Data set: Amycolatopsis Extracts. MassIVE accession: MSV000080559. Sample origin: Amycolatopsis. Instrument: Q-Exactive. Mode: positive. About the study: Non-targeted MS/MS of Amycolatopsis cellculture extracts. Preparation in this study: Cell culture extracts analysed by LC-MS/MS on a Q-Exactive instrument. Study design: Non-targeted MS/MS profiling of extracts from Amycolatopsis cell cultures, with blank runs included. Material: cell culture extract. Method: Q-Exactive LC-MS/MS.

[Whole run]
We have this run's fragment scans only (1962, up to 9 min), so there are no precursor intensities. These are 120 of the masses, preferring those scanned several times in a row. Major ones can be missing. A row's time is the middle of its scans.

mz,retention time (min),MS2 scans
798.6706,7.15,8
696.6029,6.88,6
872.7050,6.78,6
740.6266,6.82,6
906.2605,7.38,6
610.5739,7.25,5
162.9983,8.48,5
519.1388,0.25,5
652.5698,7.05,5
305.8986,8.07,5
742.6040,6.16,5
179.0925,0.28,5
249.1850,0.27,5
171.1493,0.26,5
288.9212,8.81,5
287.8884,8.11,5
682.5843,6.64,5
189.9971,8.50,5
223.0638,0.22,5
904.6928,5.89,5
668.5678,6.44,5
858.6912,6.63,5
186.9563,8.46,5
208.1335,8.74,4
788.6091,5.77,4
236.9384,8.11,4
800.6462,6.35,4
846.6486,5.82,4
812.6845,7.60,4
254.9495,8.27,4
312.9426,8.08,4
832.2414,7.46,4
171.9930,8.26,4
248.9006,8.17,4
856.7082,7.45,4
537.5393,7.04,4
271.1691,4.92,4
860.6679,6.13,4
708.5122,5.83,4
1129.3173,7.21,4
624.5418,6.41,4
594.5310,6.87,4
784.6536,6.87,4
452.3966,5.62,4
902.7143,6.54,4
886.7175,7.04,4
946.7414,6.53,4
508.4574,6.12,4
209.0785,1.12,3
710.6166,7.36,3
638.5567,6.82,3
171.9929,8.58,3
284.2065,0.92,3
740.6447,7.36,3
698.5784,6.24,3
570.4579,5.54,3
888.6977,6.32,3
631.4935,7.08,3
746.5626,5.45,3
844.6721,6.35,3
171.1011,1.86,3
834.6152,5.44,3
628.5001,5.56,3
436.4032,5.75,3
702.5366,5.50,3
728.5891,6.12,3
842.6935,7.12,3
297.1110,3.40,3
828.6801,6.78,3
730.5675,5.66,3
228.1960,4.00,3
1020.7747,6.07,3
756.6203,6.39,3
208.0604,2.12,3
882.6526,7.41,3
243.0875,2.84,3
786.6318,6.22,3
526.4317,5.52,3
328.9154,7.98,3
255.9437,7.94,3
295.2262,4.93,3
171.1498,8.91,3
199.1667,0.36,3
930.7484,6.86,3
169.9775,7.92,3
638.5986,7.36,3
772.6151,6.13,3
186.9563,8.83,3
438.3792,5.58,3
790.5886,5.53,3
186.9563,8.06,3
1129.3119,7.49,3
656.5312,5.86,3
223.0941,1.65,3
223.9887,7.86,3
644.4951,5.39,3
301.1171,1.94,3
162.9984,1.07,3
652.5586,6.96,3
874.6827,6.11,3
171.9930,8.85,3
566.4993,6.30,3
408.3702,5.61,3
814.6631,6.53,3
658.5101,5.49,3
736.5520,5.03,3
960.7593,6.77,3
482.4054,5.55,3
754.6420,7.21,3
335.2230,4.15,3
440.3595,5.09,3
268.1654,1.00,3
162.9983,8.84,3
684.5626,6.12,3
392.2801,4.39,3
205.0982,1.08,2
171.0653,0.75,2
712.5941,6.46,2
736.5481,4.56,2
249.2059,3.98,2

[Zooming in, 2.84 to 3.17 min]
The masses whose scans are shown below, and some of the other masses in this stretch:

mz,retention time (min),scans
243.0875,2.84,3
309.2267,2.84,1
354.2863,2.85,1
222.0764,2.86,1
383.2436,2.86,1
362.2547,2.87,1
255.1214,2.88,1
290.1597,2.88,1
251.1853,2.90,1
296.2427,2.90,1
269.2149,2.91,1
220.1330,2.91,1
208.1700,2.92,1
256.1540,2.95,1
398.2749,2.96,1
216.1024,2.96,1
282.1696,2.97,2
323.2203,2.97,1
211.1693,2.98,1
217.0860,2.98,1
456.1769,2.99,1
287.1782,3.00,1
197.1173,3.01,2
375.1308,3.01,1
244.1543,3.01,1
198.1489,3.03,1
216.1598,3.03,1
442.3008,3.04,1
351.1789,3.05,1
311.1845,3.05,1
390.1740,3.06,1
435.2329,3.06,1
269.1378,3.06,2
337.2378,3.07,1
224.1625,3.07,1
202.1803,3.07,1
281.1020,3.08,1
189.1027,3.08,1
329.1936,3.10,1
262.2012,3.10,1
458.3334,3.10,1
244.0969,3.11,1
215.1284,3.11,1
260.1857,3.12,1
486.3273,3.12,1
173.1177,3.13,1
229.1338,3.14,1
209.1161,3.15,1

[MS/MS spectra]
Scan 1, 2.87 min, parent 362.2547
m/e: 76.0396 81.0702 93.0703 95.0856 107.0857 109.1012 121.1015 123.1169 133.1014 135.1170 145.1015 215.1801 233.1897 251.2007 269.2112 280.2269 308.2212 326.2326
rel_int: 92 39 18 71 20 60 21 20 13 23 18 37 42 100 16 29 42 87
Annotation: Likely formula C18H35NO6 ([M+H]+, ion C18H36NO6+). Confidence 0.99.
Structure candidates for C18H35NO6 [M+H]+, most likely first:
  O=C(O)CNC(=O)CCCCCCCC(O)C(O)CCCCCCO (in silico), p=16%
  not listed, p=84%
Assigned peaks:
  76.0396: C2H6NO2+
  81.0702: C6H9+
  93.0703: C7H9+
  95.0856: C7H11+
  107.0857: C8H11+
  109.1012: C8H13+
  121.1015: C9H13+
  123.1169: C9H15+
  133.1014: C10H13+
  135.1170: C10H15+
  145.1015: C11H13+
  215.1801: C16H23+
  233.1897: C16H25O+
  251.2007: C16H27O2+
  269.2112: C16H29O3+ (loss of C2H7NO3)
  280.2269: C17H30NO2+
  308.2212: C18H30NO3+ (loss of 3 H2O)
  326.2326: C18H32NO4+ (loss of 2 H2O)

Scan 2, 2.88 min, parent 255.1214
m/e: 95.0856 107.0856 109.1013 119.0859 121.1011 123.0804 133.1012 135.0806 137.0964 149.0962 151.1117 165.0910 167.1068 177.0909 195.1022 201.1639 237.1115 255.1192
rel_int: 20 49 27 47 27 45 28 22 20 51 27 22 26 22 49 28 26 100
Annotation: Neutral losses: H2O to 237.1115. Tentative formulas, best first: C13H19O5+, score 0.82. The first would be C13H18O5 as [M+H]+. If C13H19O5+: fragments: 237.1115 C13H17O4+, 195.1022 C11H15O3+, 177.0909 C11H13O2+, 167.1068 C10H15O2+, 165.0910 C10H13O2+, 151.1117 C10H15O+, 149.0962 C10H13O+, 137.0964 C9H13O+, 135.0806 C9H11O+, 133.1012 C10H13+, 123.0804 C8H11O+, 121.1011 C9H13+, 119.0859 C9H11+, 109.1013 C8H13+, 107.0856 C8H11+, 95.0856 C7H11+. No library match. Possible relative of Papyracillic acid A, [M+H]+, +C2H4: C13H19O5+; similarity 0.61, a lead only.

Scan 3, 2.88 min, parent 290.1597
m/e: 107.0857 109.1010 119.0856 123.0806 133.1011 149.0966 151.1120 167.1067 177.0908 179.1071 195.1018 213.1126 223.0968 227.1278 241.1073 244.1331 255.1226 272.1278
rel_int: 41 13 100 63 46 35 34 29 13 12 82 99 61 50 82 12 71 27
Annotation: Likely formula C13H20O6 ([M+NH4]+, ion C13H24NO6+). Confidence 0.96.
Assigned peaks:
  107.0857: C8H11+
  109.1010: C8H13+
  119.0856: C9H11+
  123.0806: C8H11O+
  133.1011: C10H13+
  149.0966: C10H13O+
  151.1120: C10H15O+
  167.1067: C10H15O2+
  177.0908: C11H13O2+
  179.1071: C11H15O2+
  195.1018: C11H15O3+
  213.1126: C11H17O4+ (loss of C2H7NO2)
  223.0968: C12H15O4+
  227.1278: C12H19O4+ (loss of CH5NO2)
  241.1073: C12H17O5+
  255.1226: C13H19O5+ (loss of H2O + NH3)

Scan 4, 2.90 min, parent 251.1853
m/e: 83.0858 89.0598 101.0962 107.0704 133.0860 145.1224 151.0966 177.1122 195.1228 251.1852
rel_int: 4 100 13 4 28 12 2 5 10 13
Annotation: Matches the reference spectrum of Tetraethyleneglycol monobutyl ether. Formula C12H26O5, ion [M+H]+, structure CCCCOCCOCCOCCOCCO.
Assigned peaks:
  83.0858: C6H11+
  89.0598: C4H9O2+
  101.0962: C6H13O+
  107.0704: C4H11O3+
  133.0860: C6H13O3+
  145.1224: C8H17O2+
  151.0966: C6H15O4+
  177.1122: C8H17O4+ (loss of C4H10O)
  195.1228: C8H19O5+ (loss of C4H8)
  251.1852: C12H27O5+ precursor

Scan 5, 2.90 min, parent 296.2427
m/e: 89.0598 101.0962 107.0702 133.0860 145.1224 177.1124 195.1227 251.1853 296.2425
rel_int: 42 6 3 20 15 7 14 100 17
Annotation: Likely formula C14H30O5 ([M+NH4]+, ion C14H34NO5+). Confidence 0.98.
Structure candidates for C14H30O5 [M+NH4]+, most likely first:
  1-[2-[2-[2-(2-ethoxyethoxy)ethoxy]ethoxy]ethoxy]butane, CCCCOCCOCCOCCOCCOCC, p=36%
  not listed, p=64%
Assigned peaks:
  89.0598: C4H9O2+
  101.0962: C6H13O+
  133.0860: C6H13O3+
  145.1224: C8H17O2+
  195.1227: C8H19O5+
  251.1853: C12H27O5+ (loss of C2H7N)
  296.2425: C14H34NO5+ precursor

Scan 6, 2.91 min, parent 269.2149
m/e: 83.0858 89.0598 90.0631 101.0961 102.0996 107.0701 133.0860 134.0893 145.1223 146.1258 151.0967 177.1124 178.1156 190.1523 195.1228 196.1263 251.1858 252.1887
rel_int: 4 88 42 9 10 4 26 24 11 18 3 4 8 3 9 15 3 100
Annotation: Best ion formula, uncertain: C12H30NO5+. What was isolated is the M+1 isotope of that ion.

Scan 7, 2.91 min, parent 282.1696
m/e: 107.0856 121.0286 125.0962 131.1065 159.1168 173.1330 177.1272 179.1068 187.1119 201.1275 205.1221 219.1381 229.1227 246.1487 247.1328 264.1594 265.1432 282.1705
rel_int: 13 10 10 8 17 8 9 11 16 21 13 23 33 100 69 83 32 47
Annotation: Cycloheximide, C15H23NO4, [M+H]+, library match (level 2). SMILES CC1CC(C)C(=O)C(C(O)CC2CC(=O)NC(=O)C2)C1.
Assigned peaks:
  107.0856: C8H11+
  121.0286: C7H5O2+
  125.0962: C8H13O+
  159.1168: C12H15+
  173.1330: C13H17+
  177.1272: C12H17O+
  187.1119: C13H15O+
  201.1275: C14H17O+
  205.1221: C13H17O2+ (loss of C2H7NO2)
  219.1381: C14H19O2+ (loss of CH5NO2)
  229.1227: C15H17O2+ (loss of 2 H2O + NH3)
  246.1487: C15H20NO2+ (loss of 2 H2O)
  247.1328: C15H19O3+ (loss of H2O + NH3)
  264.1594: C15H22NO3+ (loss of H2O)
  265.1432: C15H21O4+ (loss of NH3)
  282.1705: C15H24NO4+ precursor

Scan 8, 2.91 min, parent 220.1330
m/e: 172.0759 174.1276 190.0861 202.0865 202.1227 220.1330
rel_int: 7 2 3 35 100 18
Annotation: Likely formula C13H17NO2 ([M+H]+, ion C13H18NO2+). Confidence 0.83.
Assigned peaks:
  172.0759: C11H10NO+
  202.1227: C13H16NO+ (loss of H2O)
  220.1330: C13H18NO2+ precursor

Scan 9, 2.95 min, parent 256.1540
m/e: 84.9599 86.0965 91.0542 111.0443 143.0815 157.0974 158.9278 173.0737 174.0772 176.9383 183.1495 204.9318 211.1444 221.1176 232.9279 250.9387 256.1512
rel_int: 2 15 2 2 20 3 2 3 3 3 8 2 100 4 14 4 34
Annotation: Best ion formula, uncertain: C13H22NO4+. The call may need more than this one scan. Much of the strong signal is not assigned to this ion.

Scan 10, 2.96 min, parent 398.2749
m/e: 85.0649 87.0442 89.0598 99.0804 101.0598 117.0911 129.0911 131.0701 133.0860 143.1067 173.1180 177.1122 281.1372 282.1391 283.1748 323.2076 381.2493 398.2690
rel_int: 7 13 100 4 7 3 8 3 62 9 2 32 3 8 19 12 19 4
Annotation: Likely formula C18H36O8 ([M+NH4]+, ion C18H40NO8+). Confidence 0.93.
Assigned peaks:
  85.0649: C5H9O+
  87.0442: C4H7O2+
  89.0598: C4H9O2+
  101.0598: C5H9O2+
  129.0911: C7H13O2+
  133.0860: C6H13O3+
  143.1067: C8H15O2+
  177.1122: C8H17O4+
  283.1748: C12H27O7+
  323.2076: C15H31O7+ (loss of C3H9NO)
  381.2493: C18H37O8+ (loss of NH3)

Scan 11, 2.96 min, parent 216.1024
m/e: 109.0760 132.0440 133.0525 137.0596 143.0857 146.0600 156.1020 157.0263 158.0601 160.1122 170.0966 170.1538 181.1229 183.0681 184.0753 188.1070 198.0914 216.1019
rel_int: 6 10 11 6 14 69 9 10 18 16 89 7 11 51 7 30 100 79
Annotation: Likely formula C13H13NO2 ([M+H]+, ion C13H14NO2+). Confidence 0.89.
Assigned peaks:
  132.0440: C8H6NO+ (loss of C5H8O)
  133.0525: C8H7NO+•
  137.0596: C8H9O2+ (loss of C5H5N)
  143.0857: C11H11+ (loss of C2H3NO2)
  146.0600: C9H8NO+ (loss of C4H6O)
  158.0601: C10H8NO+ (loss of C3H6O)
  160.1122: C11H14N+ (loss of C2O2)
  170.0966: C12H12N+ (loss of CH2O2)
  183.0681: C12H9NO+•
  184.0753: C12H10NO+ (loss of CH4O)
  188.1070: C12H14NO+ (loss of CO)
  198.0914: C13H12NO+ (loss of H2O)
  216.1019: C13H14NO2+ precursor

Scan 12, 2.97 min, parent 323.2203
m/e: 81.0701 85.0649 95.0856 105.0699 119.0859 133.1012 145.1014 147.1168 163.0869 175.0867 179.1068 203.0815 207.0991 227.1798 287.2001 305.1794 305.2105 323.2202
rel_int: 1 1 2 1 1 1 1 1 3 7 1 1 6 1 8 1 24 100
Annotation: Best ion formula, uncertain: C19H31O4+. Confidence 0.59.
Assigned peaks:
  81.0701: C6H9+
  85.0649: C5H9O+
  95.0856: C7H11+
  105.0699: C8H9+
  119.0859: C9H11+
  133.1012: C10H13+
  145.1014: C11H13+
  147.1168: C11H15+
  179.1068: C11H15O2+
  227.1798: C17H23+
  287.2001: C19H27O2+ (loss of 2 H2O)
  305.2105: C19H29O3+ (loss of H2O)
  323.2202: C19H31O4+ precursor

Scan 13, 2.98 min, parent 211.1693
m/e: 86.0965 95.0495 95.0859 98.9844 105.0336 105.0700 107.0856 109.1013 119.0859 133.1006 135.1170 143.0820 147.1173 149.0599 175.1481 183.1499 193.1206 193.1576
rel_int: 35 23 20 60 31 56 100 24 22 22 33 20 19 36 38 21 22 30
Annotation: Neutral losses: 2 H2O to 175.1481. By mass alone: 135.1170 C10H15+, 109.1013 C8H13+, 107.0856 C8H11+, 95.0859 C7H11+. No confident formula. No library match.

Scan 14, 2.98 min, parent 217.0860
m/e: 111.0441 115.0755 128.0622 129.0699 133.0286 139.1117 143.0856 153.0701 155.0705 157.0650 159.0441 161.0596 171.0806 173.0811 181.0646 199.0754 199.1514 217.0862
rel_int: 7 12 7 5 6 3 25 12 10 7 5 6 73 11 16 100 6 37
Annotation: Likely formula C13H12O3 ([M+H]+, ion C13H13O3+). Confidence 0.84.
Assigned peaks:
  111.0441: C6H7O2+
  129.0699: C10H9+ (loss of C3H4O3)
  133.0286: C8H5O2+ (loss of C5H8O)
  143.0856: C11H11+ (loss of C2H2O3)
  153.0701: C12H9+ (loss of CH2O2 + H2O)
  157.0650: C11H9O+ (loss of C2H4O2)
  159.0441: C10H7O2+ (loss of C3H6O)
  161.0596: C10H9O2+ (loss of C3H4O)
  171.0806: C12H11O+ (loss of CH2O2)
  181.0646: C13H9O+ (loss of 2 H2O)
  199.0754: C13H11O2+ (loss of H2O)
  217.0862: C13H13O3+ precursor

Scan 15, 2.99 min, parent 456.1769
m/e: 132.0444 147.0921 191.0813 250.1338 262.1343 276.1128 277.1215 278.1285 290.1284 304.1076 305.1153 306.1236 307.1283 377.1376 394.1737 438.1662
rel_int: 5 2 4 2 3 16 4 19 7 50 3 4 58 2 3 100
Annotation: Best ion formula, uncertain: C23H26N3O7+. Confidence 0.79.
Assigned peaks:
  132.0444: C8H6NO+
  191.0813: C10H11N2O2+
  276.1128: C17H14N3O+
  277.1215: C19H17O2+
  278.1285: C17H16N3O+
  290.1284: C18H16N3O+
  304.1076: C18H14N3O2+
  307.1283: C15H19N2O5+
  438.1662: C23H24N3O6+ (loss of H2O)

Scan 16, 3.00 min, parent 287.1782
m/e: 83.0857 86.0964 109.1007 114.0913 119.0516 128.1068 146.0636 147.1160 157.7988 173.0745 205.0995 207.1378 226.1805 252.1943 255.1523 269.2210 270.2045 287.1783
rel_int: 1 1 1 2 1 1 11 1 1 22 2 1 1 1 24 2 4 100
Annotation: Neutral losses: CH4O to 255.1523. By mass alone: 109.1007 C8H13+, 83.0857 C6H11+. Tentative formulas, best first: C14H27N2O2S+, score 0.34. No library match.

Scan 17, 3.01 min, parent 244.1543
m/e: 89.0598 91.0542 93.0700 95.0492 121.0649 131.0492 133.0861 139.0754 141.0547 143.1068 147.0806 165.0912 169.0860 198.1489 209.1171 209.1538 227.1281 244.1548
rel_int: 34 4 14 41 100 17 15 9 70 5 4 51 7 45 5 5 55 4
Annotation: Composition C12H22NO4+; not identified further. Confidence 1.00.
Assigned peaks:
  89.0598: C4H9O2+
  93.0700: C7H9+
  95.0492: C6H7O+
  121.0649: C8H9O+
  131.0492: C9H7O+
  133.0861: C6H13O3+
  139.0754: C8H11O2+
  141.0547: C7H9O3+
  143.1068: C8H15O2+
  147.0806: C10H11O+
  165.0912: C10H13O2+
  169.0860: C9H13O3+ (loss of C3H9NO)
  198.1489: C11H20NO2+ (loss of CH2O2)
  209.1171: C12H17O3+ (loss of H2O + NH3)
  227.1281: C12H19O4+ (loss of NH3)
  244.1548: C12H22NO4+ precursor

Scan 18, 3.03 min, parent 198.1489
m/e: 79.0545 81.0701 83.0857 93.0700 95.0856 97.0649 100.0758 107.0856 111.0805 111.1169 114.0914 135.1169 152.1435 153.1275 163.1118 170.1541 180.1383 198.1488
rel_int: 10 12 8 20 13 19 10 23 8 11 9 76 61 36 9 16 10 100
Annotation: Composition C11H20NO2+; not identified further. Confidence 1.00.
Assigned peaks:
  79.0545: C6H7+
  81.0701: C6H9+
  83.0857: C6H11+
  93.0700: C7H9+
  95.0856: C7H11+
  97.0649: C6H9O+
  100.0758: C5H10NO+ (loss of C6H10O)
  107.0856: C8H11+ (loss of C3H9NO2)
  111.0805: C7H11O+ (loss of C4H9NO)
  111.1169: C8H15+ (loss of C3H5NO2)
  114.0914: C6H12NO+ (loss of C5H8O)
  135.1169: C10H15+ (loss of CH5NO2)
  152.1435: C10H18N+ (loss of CH2O2)
  153.1275: C10H17O+ (loss of CH3NO)
  163.1118: C11H15O+ (loss of H2O + NH3)
  170.1541: C10H20NO+ (loss of CO)
  180.1383: C11H18NO+ (loss of H2O)
  198.1488: C11H20NO2+ precursor

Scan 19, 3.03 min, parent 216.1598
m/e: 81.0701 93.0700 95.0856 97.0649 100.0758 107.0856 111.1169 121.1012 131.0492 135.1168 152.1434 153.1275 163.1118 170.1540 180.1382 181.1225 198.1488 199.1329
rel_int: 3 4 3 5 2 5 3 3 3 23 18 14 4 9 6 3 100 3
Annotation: Likely formula C11H21NO3 ([M+H]+, ion C11H22NO3+). Confidence 1.00.
Structure candidates for C11H21NO3 [M+H]+, most likely first:
  11-amino-11-oxoundecanoic acid, NC(=O)CCCCCCCCCC(=O)O (in silico), p=19%
  11-amino-2-oxoundecanoic acid, NCCCCCCCCCC(=O)C(=O)O, p=3%
  not listed, p=78%
Assigned peaks:
  93.0700: C7H9+
  97.0649: C6H9O+
  107.0856: C8H11+
  135.1168: C10H15+
  152.1434: C10H18N+ (loss of CH2O2 + H2O)
  153.1275: C10H17O+ (loss of CH5NO2)
  163.1118: C11H15O+ (loss of 2 H2O + NH3)
  170.1540: C10H20NO+ (loss of CH2O2)
  180.1382: C11H18NO+ (loss of 2 H2O)
  198.1488: C11H20NO2+ (loss of H2O)

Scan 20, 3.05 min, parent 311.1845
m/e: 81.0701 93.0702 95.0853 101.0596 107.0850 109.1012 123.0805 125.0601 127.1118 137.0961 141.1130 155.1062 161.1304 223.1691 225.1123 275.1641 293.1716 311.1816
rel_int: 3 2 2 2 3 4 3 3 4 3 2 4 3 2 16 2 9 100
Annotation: Neutral losses: 2 H2O to 275.1641. By mass alone: 141.1130 C6H13N4+, 109.1012 C8H13+, 107.0850 C8H11+, 95.0853 C7H11+, 93.0702 C7H9+, 81.0701 C6H9+. Tentative formulas, best first: C15H28NaO5+, score 0.14. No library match.

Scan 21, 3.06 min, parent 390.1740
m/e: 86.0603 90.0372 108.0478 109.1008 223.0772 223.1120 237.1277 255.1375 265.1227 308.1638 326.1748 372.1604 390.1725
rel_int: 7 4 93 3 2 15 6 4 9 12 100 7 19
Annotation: Tentative formulas, best first: C21H28NO4S+, score 0.85. The first would be C21H27NO4S as [M+H]+. If C21H28NO4S+: peaks explained: 326.1748 C20H24NO3+, 308.1638 C20H22NO2+, 265.1227 C18H17O2+, 255.1375 C17H19O2+, 237.1277 C17H17O+, 223.1120 C16H15O+, 108.0478 C3H10NOS+, 86.0603 C4H8NO+. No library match.

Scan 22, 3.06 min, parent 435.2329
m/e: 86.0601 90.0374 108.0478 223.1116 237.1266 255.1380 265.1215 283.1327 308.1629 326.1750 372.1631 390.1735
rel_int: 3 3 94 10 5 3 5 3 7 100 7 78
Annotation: Neutral losses: C2H7N to 390.1735. Tentative formulas, best first: C23H35N2O4S+, score 0.13. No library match.

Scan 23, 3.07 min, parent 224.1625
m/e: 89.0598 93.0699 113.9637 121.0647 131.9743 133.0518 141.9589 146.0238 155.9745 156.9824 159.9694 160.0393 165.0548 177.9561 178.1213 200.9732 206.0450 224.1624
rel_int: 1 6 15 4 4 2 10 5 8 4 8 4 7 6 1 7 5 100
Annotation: Composition C11H23NNaO2+; not identified further. This ion alone may not settle the call.

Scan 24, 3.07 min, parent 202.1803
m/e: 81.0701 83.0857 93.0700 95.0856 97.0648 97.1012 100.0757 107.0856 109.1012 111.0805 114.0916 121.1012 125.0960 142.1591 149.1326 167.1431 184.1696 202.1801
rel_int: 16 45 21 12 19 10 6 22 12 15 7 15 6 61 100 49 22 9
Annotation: Composition C11H24NO2+; not identified further. Confidence 1.00.
Assigned peaks:
  81.0701: C6H9+
  83.0857: C6H11+
  93.0700: C7H9+
  95.0856: C7H11+
  97.0648: C6H9O+
  97.1012: C7H13+
  100.0757: C5H10NO+
  107.0856: C8H11+
  109.1012: C8H13+
  111.0805: C7H11O+
  114.0916: C6H12NO+ (loss of C5H12O)
  121.1012: C9H13+
  125.0960: C8H13O+
  142.1591: C9H20N+ (loss of C2H4O2)
  149.1326: C11H17+ (loss of 2 H2O + NH3)
  167.1431: C11H19O+ (loss of H2O + NH3)
  184.1696: C11H22NO+ (loss of H2O)
  202.1801: C11H24NO2+ precursor

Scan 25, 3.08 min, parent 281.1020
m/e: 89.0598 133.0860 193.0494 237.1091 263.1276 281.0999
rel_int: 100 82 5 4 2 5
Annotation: Best ion formula, uncertain: C14H17O6+. Confidence 0.80.
Assigned peaks:
  89.0598: C4H9O2+
  133.0860: C6H13O3+
  193.0494: C10H9O4+ (loss of C4H8O2)
  281.0999: C14H17O6+ precursor

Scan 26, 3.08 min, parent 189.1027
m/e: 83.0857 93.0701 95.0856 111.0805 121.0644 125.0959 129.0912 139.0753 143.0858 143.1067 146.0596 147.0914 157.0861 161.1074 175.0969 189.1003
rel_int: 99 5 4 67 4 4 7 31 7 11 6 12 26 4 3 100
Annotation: Neutral losses: C2H2O to 147.0914. By mass alone: 147.0914 C9H11N2+, 143.0858 C11H11+, 93.0701 C7H9+, 83.0857 C6H11+. No confident formula. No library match.

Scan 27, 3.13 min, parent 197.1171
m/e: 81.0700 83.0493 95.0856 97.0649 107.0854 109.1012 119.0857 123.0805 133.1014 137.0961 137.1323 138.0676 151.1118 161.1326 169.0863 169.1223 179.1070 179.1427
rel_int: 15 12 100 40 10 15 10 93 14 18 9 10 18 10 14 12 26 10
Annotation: Composition C11H17O3+; not identified further. Confidence 0.99.
Assigned peaks:
  81.0700: C6H9+
  83.0493: C5H7O+
  95.0856: C7H11+
  97.0649: C6H9O+
  107.0854: C8H11+ (loss of C3H6O3)
  109.1012: C8H13+ (loss of C3H4O3)
  119.0857: C9H11+ (loss of C2H6O3)
  123.0805: C8H11O+ (loss of C3H6O2)
  133.1014: C10H13+ (loss of CH2O2 + H2O)
  137.0961: C9H13O+ (loss of C2H4O2)
  138.0676: C8H10O2+•
  151.1118: C10H15O+ (loss of CH2O2)
  169.0863: C9H13O3+ (loss of C2H4)
  169.1223: C10H17O2+ (loss of CO)
  179.1070: C11H15O2+ (loss of H2O)

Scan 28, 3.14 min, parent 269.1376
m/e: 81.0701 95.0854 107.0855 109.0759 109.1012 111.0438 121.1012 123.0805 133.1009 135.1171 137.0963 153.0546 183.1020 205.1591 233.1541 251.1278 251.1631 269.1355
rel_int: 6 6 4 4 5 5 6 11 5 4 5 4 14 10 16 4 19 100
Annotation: Neutral losses: H2O to 251.1278, C5H8O4 to 137.0963, C6H10O4 to 123.0805, C6H10O5 to 107.0855. By mass alone: 135.1171 C10H15+, 133.1009 C10H13+, 121.1012 C9H13+, 109.1012 C8H13+, 109.0759 C6H9N2+, 107.0855 C8H11+, 95.0854 C7H11+, 81.0701 C6H9+. No confident formula. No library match.

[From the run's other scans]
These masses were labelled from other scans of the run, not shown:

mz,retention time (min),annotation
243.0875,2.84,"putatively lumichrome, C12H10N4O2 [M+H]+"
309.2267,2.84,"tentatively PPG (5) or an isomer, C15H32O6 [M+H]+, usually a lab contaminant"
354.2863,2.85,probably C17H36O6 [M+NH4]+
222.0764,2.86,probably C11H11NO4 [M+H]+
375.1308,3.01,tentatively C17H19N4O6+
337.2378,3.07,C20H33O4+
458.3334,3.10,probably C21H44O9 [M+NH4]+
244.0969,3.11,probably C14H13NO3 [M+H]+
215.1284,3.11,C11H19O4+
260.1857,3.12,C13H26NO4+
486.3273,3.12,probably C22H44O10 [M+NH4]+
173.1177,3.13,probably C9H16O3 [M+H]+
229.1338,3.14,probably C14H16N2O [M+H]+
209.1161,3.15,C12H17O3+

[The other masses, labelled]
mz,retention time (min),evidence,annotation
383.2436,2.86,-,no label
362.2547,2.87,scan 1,probably C18H35NO6 [M+H]+
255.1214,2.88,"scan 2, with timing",probably [M+H-H2O]+ of the molecule that gives 290.1597 (C13H20O6)
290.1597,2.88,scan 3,probably C13H20O6 [M+NH4]+
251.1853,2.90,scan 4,"putatively Tetraethyleneglycol monobutyl ether, C12H26O5 [M+H]+, usually a lab contaminant"
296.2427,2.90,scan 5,probably C14H30O5 [M+NH4]+
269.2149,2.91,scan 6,perhaps an isotope peak of C12H30NO5+
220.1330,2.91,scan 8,probably C13H17NO2 [M+H]+
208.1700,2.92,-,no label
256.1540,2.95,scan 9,tentatively C13H22NO4+ (the spectrum may be mixed)
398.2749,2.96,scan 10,probably C18H36O8 [M+NH4]+
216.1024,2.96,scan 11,probably C13H13NO2 [M+H]+
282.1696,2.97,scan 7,"putatively Cycloheximide, C15H23NO4 [M+H]+"
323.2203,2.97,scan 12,tentatively C19H31O4+
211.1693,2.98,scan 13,no label
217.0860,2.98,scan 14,probably C13H12O3 [M+H]+
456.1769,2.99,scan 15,tentatively C23H26N3O7+
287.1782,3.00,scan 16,no label
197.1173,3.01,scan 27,C11H17O3+
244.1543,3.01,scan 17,C12H22NO4+
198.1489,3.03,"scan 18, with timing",probably [M+H-H2O]+ of the molecule that gives 216.1598 (C11H21NO3)
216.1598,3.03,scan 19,probably C11H21NO3 [M+H]+
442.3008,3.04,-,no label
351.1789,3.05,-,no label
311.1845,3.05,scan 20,no label
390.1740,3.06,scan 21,no label
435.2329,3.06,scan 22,no label
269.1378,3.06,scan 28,no label
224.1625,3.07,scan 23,probably C11H23NNaO2+
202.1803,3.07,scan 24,C11H24NO2+
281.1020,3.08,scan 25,tentatively C14H17O6+
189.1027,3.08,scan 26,no label
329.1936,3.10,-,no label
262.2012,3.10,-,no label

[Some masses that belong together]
- At 2.88 min, 2 masses probably come from one molecule, C13H20O6: 290.1597 [M+NH4]+ and 255.1214 [M+H-H2O]+.
- At 3.03 min, 2 masses probably come from one molecule, C11H21NO3: 216.1598 [M+H]+ and 198.1489 [M+H-H2O]+.